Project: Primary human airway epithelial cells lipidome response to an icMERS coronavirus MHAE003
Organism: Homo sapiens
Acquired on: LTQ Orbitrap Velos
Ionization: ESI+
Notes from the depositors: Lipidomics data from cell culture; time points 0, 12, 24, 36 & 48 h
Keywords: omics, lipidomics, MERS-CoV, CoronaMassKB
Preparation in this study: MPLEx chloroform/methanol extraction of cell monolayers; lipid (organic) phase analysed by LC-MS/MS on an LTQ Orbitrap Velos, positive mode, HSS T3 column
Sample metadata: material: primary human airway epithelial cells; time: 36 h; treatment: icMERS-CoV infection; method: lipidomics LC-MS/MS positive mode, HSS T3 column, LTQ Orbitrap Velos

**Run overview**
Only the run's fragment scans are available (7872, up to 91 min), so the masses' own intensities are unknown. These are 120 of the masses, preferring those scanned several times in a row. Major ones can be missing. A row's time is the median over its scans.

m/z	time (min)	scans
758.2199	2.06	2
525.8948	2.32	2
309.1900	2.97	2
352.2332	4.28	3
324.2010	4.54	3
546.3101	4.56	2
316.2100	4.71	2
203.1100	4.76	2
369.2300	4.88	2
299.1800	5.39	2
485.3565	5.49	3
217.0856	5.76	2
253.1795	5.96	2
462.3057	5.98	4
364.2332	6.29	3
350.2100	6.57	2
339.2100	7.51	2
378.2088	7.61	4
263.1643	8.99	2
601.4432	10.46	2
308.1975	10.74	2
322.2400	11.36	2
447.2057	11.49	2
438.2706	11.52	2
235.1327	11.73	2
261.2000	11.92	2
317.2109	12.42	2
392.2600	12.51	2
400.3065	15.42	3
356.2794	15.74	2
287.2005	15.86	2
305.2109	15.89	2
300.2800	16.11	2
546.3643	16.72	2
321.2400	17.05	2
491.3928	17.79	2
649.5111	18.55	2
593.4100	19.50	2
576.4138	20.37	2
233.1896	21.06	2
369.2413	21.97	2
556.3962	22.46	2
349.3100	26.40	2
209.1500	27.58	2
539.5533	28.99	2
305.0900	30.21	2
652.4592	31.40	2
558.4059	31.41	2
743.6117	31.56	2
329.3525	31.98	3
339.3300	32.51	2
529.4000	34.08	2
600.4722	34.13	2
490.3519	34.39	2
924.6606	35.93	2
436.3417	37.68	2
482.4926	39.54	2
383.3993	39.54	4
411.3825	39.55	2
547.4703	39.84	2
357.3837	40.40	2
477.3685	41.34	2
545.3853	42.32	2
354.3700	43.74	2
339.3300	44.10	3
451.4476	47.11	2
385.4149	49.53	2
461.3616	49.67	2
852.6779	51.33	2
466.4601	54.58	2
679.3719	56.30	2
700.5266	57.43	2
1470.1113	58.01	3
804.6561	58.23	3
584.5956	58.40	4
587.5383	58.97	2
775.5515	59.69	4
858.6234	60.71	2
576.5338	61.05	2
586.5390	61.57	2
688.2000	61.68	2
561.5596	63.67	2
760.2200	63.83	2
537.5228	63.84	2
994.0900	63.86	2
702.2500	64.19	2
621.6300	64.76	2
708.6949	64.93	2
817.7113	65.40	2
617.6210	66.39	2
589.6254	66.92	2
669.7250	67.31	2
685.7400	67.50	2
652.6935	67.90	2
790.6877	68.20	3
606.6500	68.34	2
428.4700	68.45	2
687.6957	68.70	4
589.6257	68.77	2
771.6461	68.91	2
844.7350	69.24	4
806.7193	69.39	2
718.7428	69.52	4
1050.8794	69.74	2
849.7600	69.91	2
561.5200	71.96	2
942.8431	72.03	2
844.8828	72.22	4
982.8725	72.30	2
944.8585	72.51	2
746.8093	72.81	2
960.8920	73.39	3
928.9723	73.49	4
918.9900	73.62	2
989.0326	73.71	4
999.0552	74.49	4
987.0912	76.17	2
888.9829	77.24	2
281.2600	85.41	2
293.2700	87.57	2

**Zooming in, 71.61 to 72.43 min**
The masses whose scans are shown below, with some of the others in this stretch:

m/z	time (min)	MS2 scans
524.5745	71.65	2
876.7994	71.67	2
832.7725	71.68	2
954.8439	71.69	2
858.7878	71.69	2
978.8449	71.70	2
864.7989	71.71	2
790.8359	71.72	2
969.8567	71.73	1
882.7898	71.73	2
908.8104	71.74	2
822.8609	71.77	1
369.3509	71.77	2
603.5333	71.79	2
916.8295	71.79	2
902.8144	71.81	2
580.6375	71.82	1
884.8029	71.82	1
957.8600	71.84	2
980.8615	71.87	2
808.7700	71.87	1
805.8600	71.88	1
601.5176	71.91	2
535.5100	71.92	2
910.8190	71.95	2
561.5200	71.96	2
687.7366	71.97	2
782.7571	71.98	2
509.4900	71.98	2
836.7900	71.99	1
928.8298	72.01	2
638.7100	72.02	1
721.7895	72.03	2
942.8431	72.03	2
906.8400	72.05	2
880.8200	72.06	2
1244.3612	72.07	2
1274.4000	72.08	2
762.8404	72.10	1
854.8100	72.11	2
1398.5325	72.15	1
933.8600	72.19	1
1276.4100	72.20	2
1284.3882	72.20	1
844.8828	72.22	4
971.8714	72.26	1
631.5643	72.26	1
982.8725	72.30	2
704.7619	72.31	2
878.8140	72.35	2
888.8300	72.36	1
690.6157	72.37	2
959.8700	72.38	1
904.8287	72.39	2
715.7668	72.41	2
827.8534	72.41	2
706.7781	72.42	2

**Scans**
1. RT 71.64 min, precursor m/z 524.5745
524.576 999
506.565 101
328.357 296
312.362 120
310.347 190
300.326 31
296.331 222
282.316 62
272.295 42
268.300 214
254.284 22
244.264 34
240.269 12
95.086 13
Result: Composition C35H74NO+; not identified further. Likely class: Organonitrogen compounds.
Peak assignments:
- 95.086 C7H11+
- 244.264 C15H34NO+
- 254.284 C17H36N+
- 268.300 C18H38N+
- 272.295 C17H38NO+
- 282.316 C19H40N+
- 296.331 C20H42N+
- 300.326 C19H42NO+
- 310.347 C21H44N+
- 312.362 C21H46N+
- 328.357 C21H46NO+
- 506.565 C35H72N+ (loss of H2O)
- 524.576 precursor

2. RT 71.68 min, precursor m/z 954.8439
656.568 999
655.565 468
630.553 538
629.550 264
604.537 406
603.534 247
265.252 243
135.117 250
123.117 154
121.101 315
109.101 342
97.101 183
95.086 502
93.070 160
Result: [M+NH4]+ of TG 58:5, C61H108O6 (rule-based lipid annotation).
Peak assignments:
- 93.070 C7H9+
- 95.086 C7H11+
- 97.101 C7H13+
- 109.101 C8H13+
- 121.101 C9H13+
- 123.117 C9H15+
- 135.117 C10H15+
- 265.252 C18H33O+
- 603.534 C39H71O4+
- 629.550 C41H73O4+
- 655.565 C43H75O4+

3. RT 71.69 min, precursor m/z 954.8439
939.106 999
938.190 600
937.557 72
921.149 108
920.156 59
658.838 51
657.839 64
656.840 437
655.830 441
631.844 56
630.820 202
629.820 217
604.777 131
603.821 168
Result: Tentative composition C61H112NO6+. Much of the strong signal is not assigned to this ion.

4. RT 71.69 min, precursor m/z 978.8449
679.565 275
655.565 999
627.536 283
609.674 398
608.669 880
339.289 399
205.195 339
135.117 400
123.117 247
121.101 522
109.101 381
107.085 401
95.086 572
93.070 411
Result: Composition C63H112NO6+; not identified further.
Peak assignments:
- 93.070 C7H9+
- 95.086 C7H11+
- 107.085 C8H11+
- 109.101 C8H13+
- 121.101 C9H13+
- 123.117 C9H15+
- 135.117 C10H15+
- 205.195 C15H25+
- 339.289 C21H39O3+
- 608.669 C41H86NO+
- 627.536 C41H71O4+
- 655.565 C43H75O4+
- 679.565 C45H75O4+

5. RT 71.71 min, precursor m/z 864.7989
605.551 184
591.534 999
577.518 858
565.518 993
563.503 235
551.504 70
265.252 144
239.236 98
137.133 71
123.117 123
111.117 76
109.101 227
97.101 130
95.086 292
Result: Level 3: TG 51:1 | C54H102O6 | [M+NH4]+.
Peak assignments:
- 95.086 C7H11+
- 97.101 C7H13+
- 109.101 C8H13+
- 111.117 C8H15+
- 123.117 C9H15+
- 137.133 C10H17+
- 239.236 C16H31O+
- 265.252 C18H33O+
- 551.504 C35H67O4+
- 563.503 C36H67O4+
- 565.518 C36H69O4+
- 577.518 C37H69O4+
- 591.534 C38H71O4+
- 605.551 C39H73O4+

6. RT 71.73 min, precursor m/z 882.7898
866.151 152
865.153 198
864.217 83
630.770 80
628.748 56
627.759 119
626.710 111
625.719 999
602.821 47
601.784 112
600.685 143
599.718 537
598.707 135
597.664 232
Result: Tentative composition C57H104NO5+. A better scan would help confirm this.

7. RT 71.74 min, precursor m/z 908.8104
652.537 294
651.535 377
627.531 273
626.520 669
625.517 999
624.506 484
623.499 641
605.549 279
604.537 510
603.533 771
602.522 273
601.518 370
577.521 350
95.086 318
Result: Small ions: 95.086 C7H11+.

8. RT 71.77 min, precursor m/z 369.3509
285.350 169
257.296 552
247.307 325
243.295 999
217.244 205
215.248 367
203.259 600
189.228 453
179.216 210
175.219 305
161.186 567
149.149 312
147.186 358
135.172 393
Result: Composition C27H45+; not identified further. A better scan would help confirm this. Much of the strong signal is not assigned to this ion.

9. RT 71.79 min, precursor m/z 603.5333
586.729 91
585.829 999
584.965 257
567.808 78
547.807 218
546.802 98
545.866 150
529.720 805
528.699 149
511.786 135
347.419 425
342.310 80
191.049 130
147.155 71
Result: Composition C39H71O4+; not identified further. A better scan would help confirm this.

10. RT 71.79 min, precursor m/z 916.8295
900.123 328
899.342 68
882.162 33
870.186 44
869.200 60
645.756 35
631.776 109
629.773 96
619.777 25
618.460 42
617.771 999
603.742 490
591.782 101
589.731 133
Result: Tentative composition C58H110NO6+.

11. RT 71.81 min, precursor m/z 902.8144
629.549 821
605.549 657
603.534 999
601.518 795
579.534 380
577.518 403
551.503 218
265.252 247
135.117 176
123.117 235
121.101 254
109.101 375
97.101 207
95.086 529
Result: [M+NH4]+ of TG 54:3, C57H104O6 (rule-based lipid annotation).
Peak assignments:
- 95.086 C7H11+
- 97.101 C7H13+
- 109.101 C8H13+
- 121.101 C9H13+
- 123.117 C9H15+
- 135.117 C10H15+
- 265.252 C18H33O+
- 551.503 C35H67O4+
- 577.518 C37H69O4+
- 579.534 C37H71O4+
- 601.518 C39H69O4+
- 603.534 C39H71O4+
- 605.549 C39H73O4+
- 629.549 C41H73O4+

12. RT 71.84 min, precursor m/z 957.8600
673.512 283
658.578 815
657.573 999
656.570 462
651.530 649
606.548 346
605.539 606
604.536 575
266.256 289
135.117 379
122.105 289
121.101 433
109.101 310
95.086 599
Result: Tentative composition C60H113N2O6+. Another ion of the same compound would help confirm this.
Peak assignments:
- 95.086 C7H11+
- 109.101 C8H13+
- 121.101 C9H13+
- 135.117 C10H15+
- 605.539 C38H71NO4+•
- 606.548 C38H72NO4+
- 651.530 C38H71N2O6+
- 657.573 C38H77N2O6+
- 658.578 C42H76NO4+

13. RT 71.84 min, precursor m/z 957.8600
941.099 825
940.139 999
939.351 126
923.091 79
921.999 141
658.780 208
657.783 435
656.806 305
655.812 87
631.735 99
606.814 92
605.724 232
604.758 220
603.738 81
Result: Tentative composition C60H113N2O6+. Another ion of the same compound would help confirm this. Much of the strong signal is not assigned to this ion.

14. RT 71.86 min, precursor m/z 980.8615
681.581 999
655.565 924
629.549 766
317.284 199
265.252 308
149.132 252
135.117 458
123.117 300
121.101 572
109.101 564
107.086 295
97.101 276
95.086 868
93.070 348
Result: Lipid: TG 60:6 (C63H110O6, [M+NH4]+).
Peak assignments:
- 93.070 C7H9+
- 95.086 C7H11+
- 97.101 C7H13+
- 107.086 C8H11+
- 109.101 C8H13+
- 121.101 C9H13+
- 123.117 C9H15+
- 135.117 C10H15+
- 149.132 C11H17+
- 265.252 C18H33O+
- 317.284 C22H37O+
- 629.549 C41H73O4+
- 655.565 C43H75O4+
- 681.581 C45H77O4+

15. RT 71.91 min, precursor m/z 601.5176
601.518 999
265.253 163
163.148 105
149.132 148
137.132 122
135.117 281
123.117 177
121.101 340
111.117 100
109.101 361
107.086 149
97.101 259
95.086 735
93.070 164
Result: C39H69O4+; most likely C39H70O5 as [M+H-H2O]+. No structure assigned.
Peak assignments:
- 93.070 C7H9+
- 95.086 C7H11+
- 97.101 C7H13+
- 107.086 C8H11+
- 109.101 C8H13+
- 111.117 C8H15+
- 121.101 C9H13+
- 123.117 C9H15+
- 135.117 C10H15+
- 137.132 C10H17+
- 149.132 C11H17+
- 163.148 C12H19+
- 265.253 C18H33O+
- 601.518 precursor

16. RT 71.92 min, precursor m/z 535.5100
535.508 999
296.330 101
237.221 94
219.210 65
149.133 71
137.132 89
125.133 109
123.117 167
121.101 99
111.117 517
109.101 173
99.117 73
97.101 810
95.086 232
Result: Tentative composition C35H67O3+.
Peak assignments:
- 95.086 C7H11+
- 97.101 C7H13+
- 99.117 C7H15+
- 109.101 C8H13+
- 111.117 C8H15+
- 121.101 C9H13+
- 123.117 C9H15+
- 125.133 C9H17+
- 137.132 C10H17+
- 149.133 C11H17+
- 219.210 C16H27+
- 237.221 C16H29O+
- 535.508 precursor

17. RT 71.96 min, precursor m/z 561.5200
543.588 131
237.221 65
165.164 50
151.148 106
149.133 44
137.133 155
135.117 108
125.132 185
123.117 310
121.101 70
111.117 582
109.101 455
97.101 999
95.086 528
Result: Small ions: 151.148 C11H19+, 137.133 C10H17+, 135.117 C10H15+, 125.132 C9H17+, 123.117 C9H15+, 121.101 C9H13+, 111.117 C8H15+, 109.101 C8H13+, 97.101 C7H13+, 95.086 C7H11+. Tentative formulas, best first: C37H69O3+, score 0.42.

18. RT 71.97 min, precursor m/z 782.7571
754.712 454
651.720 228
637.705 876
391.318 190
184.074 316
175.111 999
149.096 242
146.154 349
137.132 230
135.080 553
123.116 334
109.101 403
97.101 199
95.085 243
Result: Small ions: 146.154 C8H20NO+, 137.132 C10H17+, 123.116 C9H15+, 109.101 C8H13+, 97.101 C7H13+, 95.085 C7H11+.

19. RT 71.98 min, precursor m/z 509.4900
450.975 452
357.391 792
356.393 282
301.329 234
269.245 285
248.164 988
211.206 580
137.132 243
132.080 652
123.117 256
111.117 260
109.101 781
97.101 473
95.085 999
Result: Tentative composition C33H65O3+. A better scan would help confirm this.

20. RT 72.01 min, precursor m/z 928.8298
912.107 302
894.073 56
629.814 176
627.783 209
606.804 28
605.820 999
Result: Tentative composition C59H110NO6+. Much of the strong signal is not assigned to this ion.

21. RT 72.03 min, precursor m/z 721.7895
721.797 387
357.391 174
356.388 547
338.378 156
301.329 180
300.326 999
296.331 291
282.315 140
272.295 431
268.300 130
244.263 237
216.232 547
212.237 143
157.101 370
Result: Small ions: 157.101 C12H13+. Tentative formulas, best first: C48H101N2O+, score 0.16.

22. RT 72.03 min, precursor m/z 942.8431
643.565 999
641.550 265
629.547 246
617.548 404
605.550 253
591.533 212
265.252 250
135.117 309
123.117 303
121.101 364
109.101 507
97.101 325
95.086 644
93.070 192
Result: [M+NH4]+ of TG 57:4, C60H108O6 (rule-based lipid annotation).
Peak assignments:
- 93.070 C7H9+
- 95.086 C7H11+
- 97.101 C7H13+
- 109.101 C8H13+
- 121.101 C9H13+
- 123.117 C9H15+
- 135.117 C10H15+
- 265.252 C18H33O+
- 591.533 C38H71O4+
- 605.550 C39H73O4+
- 617.548 C40H73O4+
- 629.547 C41H73O4+
- 641.550 C42H73O4+
- 643.565 C42H75O4+

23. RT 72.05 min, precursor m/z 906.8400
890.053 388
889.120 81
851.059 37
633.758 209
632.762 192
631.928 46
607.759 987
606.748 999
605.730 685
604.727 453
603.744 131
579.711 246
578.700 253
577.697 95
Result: Tentative composition C57H112NO6+. A better scan would help confirm this.

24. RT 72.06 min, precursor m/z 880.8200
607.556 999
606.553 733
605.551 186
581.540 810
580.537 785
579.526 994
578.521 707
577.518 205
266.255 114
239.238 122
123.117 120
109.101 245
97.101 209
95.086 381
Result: Small ions: 123.117 C9H15+, 109.101 C8H13+, 97.101 C7H13+, 95.086 C7H11+.

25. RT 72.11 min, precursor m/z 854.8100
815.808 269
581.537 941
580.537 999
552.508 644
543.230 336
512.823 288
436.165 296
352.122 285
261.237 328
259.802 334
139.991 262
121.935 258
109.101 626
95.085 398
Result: Small ions: 109.101 C8H13+, 95.085 C7H11+.

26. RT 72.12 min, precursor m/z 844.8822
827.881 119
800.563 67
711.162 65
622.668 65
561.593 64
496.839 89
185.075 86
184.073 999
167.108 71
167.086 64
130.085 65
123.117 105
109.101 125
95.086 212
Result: Small ions: 123.117 C9H15+, 109.101 C8H13+, 95.086 C7H11+.

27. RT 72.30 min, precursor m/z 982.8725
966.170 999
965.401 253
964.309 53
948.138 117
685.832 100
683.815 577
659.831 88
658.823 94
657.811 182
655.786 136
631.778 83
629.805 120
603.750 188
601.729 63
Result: Tentative composition C63H116NO6+. A better scan would help confirm this. Much of the strong signal is not assigned to this ion.

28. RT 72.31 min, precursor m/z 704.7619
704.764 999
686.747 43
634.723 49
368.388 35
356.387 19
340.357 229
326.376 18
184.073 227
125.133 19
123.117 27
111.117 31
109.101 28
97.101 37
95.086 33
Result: Small ions: 125.133 C9H17+, 123.117 C9H15+, 111.117 C8H15+, 109.101 C8H13+, 97.101 C7H13+, 95.086 C7H11+.

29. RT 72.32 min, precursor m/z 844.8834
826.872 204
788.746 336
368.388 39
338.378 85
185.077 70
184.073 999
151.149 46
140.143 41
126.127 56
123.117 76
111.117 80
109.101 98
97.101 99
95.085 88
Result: Losses from the precursor: H2O to 826.872. Small ions: 126.127 C8H16N+, 123.117 C9H15+, 111.117 C8H15+, 109.101 C8H13+, 97.101 C7H13+, 95.085 C7H11+.

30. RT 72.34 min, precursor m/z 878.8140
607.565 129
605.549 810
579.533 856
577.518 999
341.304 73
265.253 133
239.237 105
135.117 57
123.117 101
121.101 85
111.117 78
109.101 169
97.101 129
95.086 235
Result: Lipid: TG 52:1 (C55H104O6, [M+NH4]+).
Peak assignments:
- 95.086 C7H11+
- 97.101 C7H13+
- 109.101 C8H13+
- 111.117 C8H15+
- 121.101 C9H13+
- 123.117 C9H15+
- 135.117 C10H15+
- 239.237 C16H31O+
- 265.253 C18H33O+
- 341.304 C21H41O3+
- 577.518 C37H69O4+
- 579.533 C37H71O4+
- 605.549 C39H73O4+
- 607.565 C39H75O4+

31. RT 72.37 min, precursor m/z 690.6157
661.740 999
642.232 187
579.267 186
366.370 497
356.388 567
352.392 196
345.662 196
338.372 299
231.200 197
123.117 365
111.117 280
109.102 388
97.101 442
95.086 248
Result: Tentative composition C47H80NO2+. A better scan would help confirm this.

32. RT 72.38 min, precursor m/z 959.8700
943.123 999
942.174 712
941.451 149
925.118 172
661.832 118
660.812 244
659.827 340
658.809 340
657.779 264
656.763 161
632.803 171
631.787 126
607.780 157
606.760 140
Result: Tentative composition C60H115N2O6+. Another ion of the same compound would help confirm this.

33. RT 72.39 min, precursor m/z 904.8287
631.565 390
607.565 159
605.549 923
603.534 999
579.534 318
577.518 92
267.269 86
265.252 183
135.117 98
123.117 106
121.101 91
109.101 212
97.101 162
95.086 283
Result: [M+NH4]+ of TG 54:2, C57H106O6 (rule-based lipid annotation). Sum composition; the individual chains are not resolved.
Peak assignments:
- 95.086 C7H11+
- 97.101 C7H13+
- 109.101 C8H13+
- 121.101 C9H13+
- 123.117 C9H15+
- 135.117 C10H15+
- 265.252 C18H33O+
- 267.269 C18H35O+
- 577.518 C37H69O4+
- 579.534 C37H71O4+
- 603.534 C39H71O4+
- 605.549 C39H73O4+
- 607.565 C39H75O4+
- 631.565 C41H75O4+

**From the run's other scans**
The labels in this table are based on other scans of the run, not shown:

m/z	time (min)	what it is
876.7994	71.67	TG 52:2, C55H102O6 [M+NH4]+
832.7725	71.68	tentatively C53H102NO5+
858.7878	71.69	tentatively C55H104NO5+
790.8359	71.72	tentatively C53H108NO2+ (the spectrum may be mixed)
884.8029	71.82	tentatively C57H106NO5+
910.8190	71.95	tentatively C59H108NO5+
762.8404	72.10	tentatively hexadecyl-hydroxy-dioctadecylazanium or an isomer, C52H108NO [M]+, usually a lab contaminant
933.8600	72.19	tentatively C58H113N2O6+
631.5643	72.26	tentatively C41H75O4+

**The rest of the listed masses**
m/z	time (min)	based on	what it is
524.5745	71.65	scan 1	C35H74NO+
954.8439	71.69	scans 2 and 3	TG 58:5, C61H108O6 [M+NH4]+
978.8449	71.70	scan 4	C63H112NO6+
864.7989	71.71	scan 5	TG 51:1, C54H102O6 [M+NH4]+
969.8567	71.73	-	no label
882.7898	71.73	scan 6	tentatively C57H104NO5+
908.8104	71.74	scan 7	no label
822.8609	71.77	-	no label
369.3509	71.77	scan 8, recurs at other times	probably C27H45+ (the spectrum may be mixed) (perhaps background, or a peak's tail)
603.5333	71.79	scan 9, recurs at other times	probably C39H71O4+ (perhaps background, or a peak's tail)
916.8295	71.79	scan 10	tentatively C58H110NO6+
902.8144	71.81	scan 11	TG 54:3, C57H104O6 [M+NH4]+
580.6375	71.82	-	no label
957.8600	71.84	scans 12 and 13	tentatively C60H113N2O6+
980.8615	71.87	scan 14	TG 60:6, C63H110O6 [M+NH4]+
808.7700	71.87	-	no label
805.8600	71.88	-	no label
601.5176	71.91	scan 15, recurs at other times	probably C39H70O5 [M+H-H2O]+ (perhaps background, or a peak's tail)
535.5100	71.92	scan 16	tentatively C35H67O3+
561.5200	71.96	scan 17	no label
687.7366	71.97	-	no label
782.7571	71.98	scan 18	no label
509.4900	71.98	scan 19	tentatively C33H65O3+
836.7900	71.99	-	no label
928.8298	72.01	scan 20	tentatively C59H110NO6+ (the spectrum may be mixed)
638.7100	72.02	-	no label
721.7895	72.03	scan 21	no label
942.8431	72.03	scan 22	TG 57:4, C60H108O6 [M+NH4]+
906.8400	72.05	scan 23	tentatively C57H112NO6+
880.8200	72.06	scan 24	no label
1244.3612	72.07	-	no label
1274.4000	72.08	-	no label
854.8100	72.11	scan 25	no label
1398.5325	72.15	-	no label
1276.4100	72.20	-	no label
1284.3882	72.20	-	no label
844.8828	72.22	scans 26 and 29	no label
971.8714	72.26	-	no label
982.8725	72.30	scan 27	tentatively C63H116NO6+ (the spectrum may be mixed)
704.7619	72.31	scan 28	no label
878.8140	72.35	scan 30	TG 52:1, C55H104O6 [M+NH4]+
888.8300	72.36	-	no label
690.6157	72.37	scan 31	tentatively C47H80NO2+
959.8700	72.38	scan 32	tentatively C60H115N2O6+
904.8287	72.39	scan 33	TG 54:2, C57H106O6 [M+NH4]+
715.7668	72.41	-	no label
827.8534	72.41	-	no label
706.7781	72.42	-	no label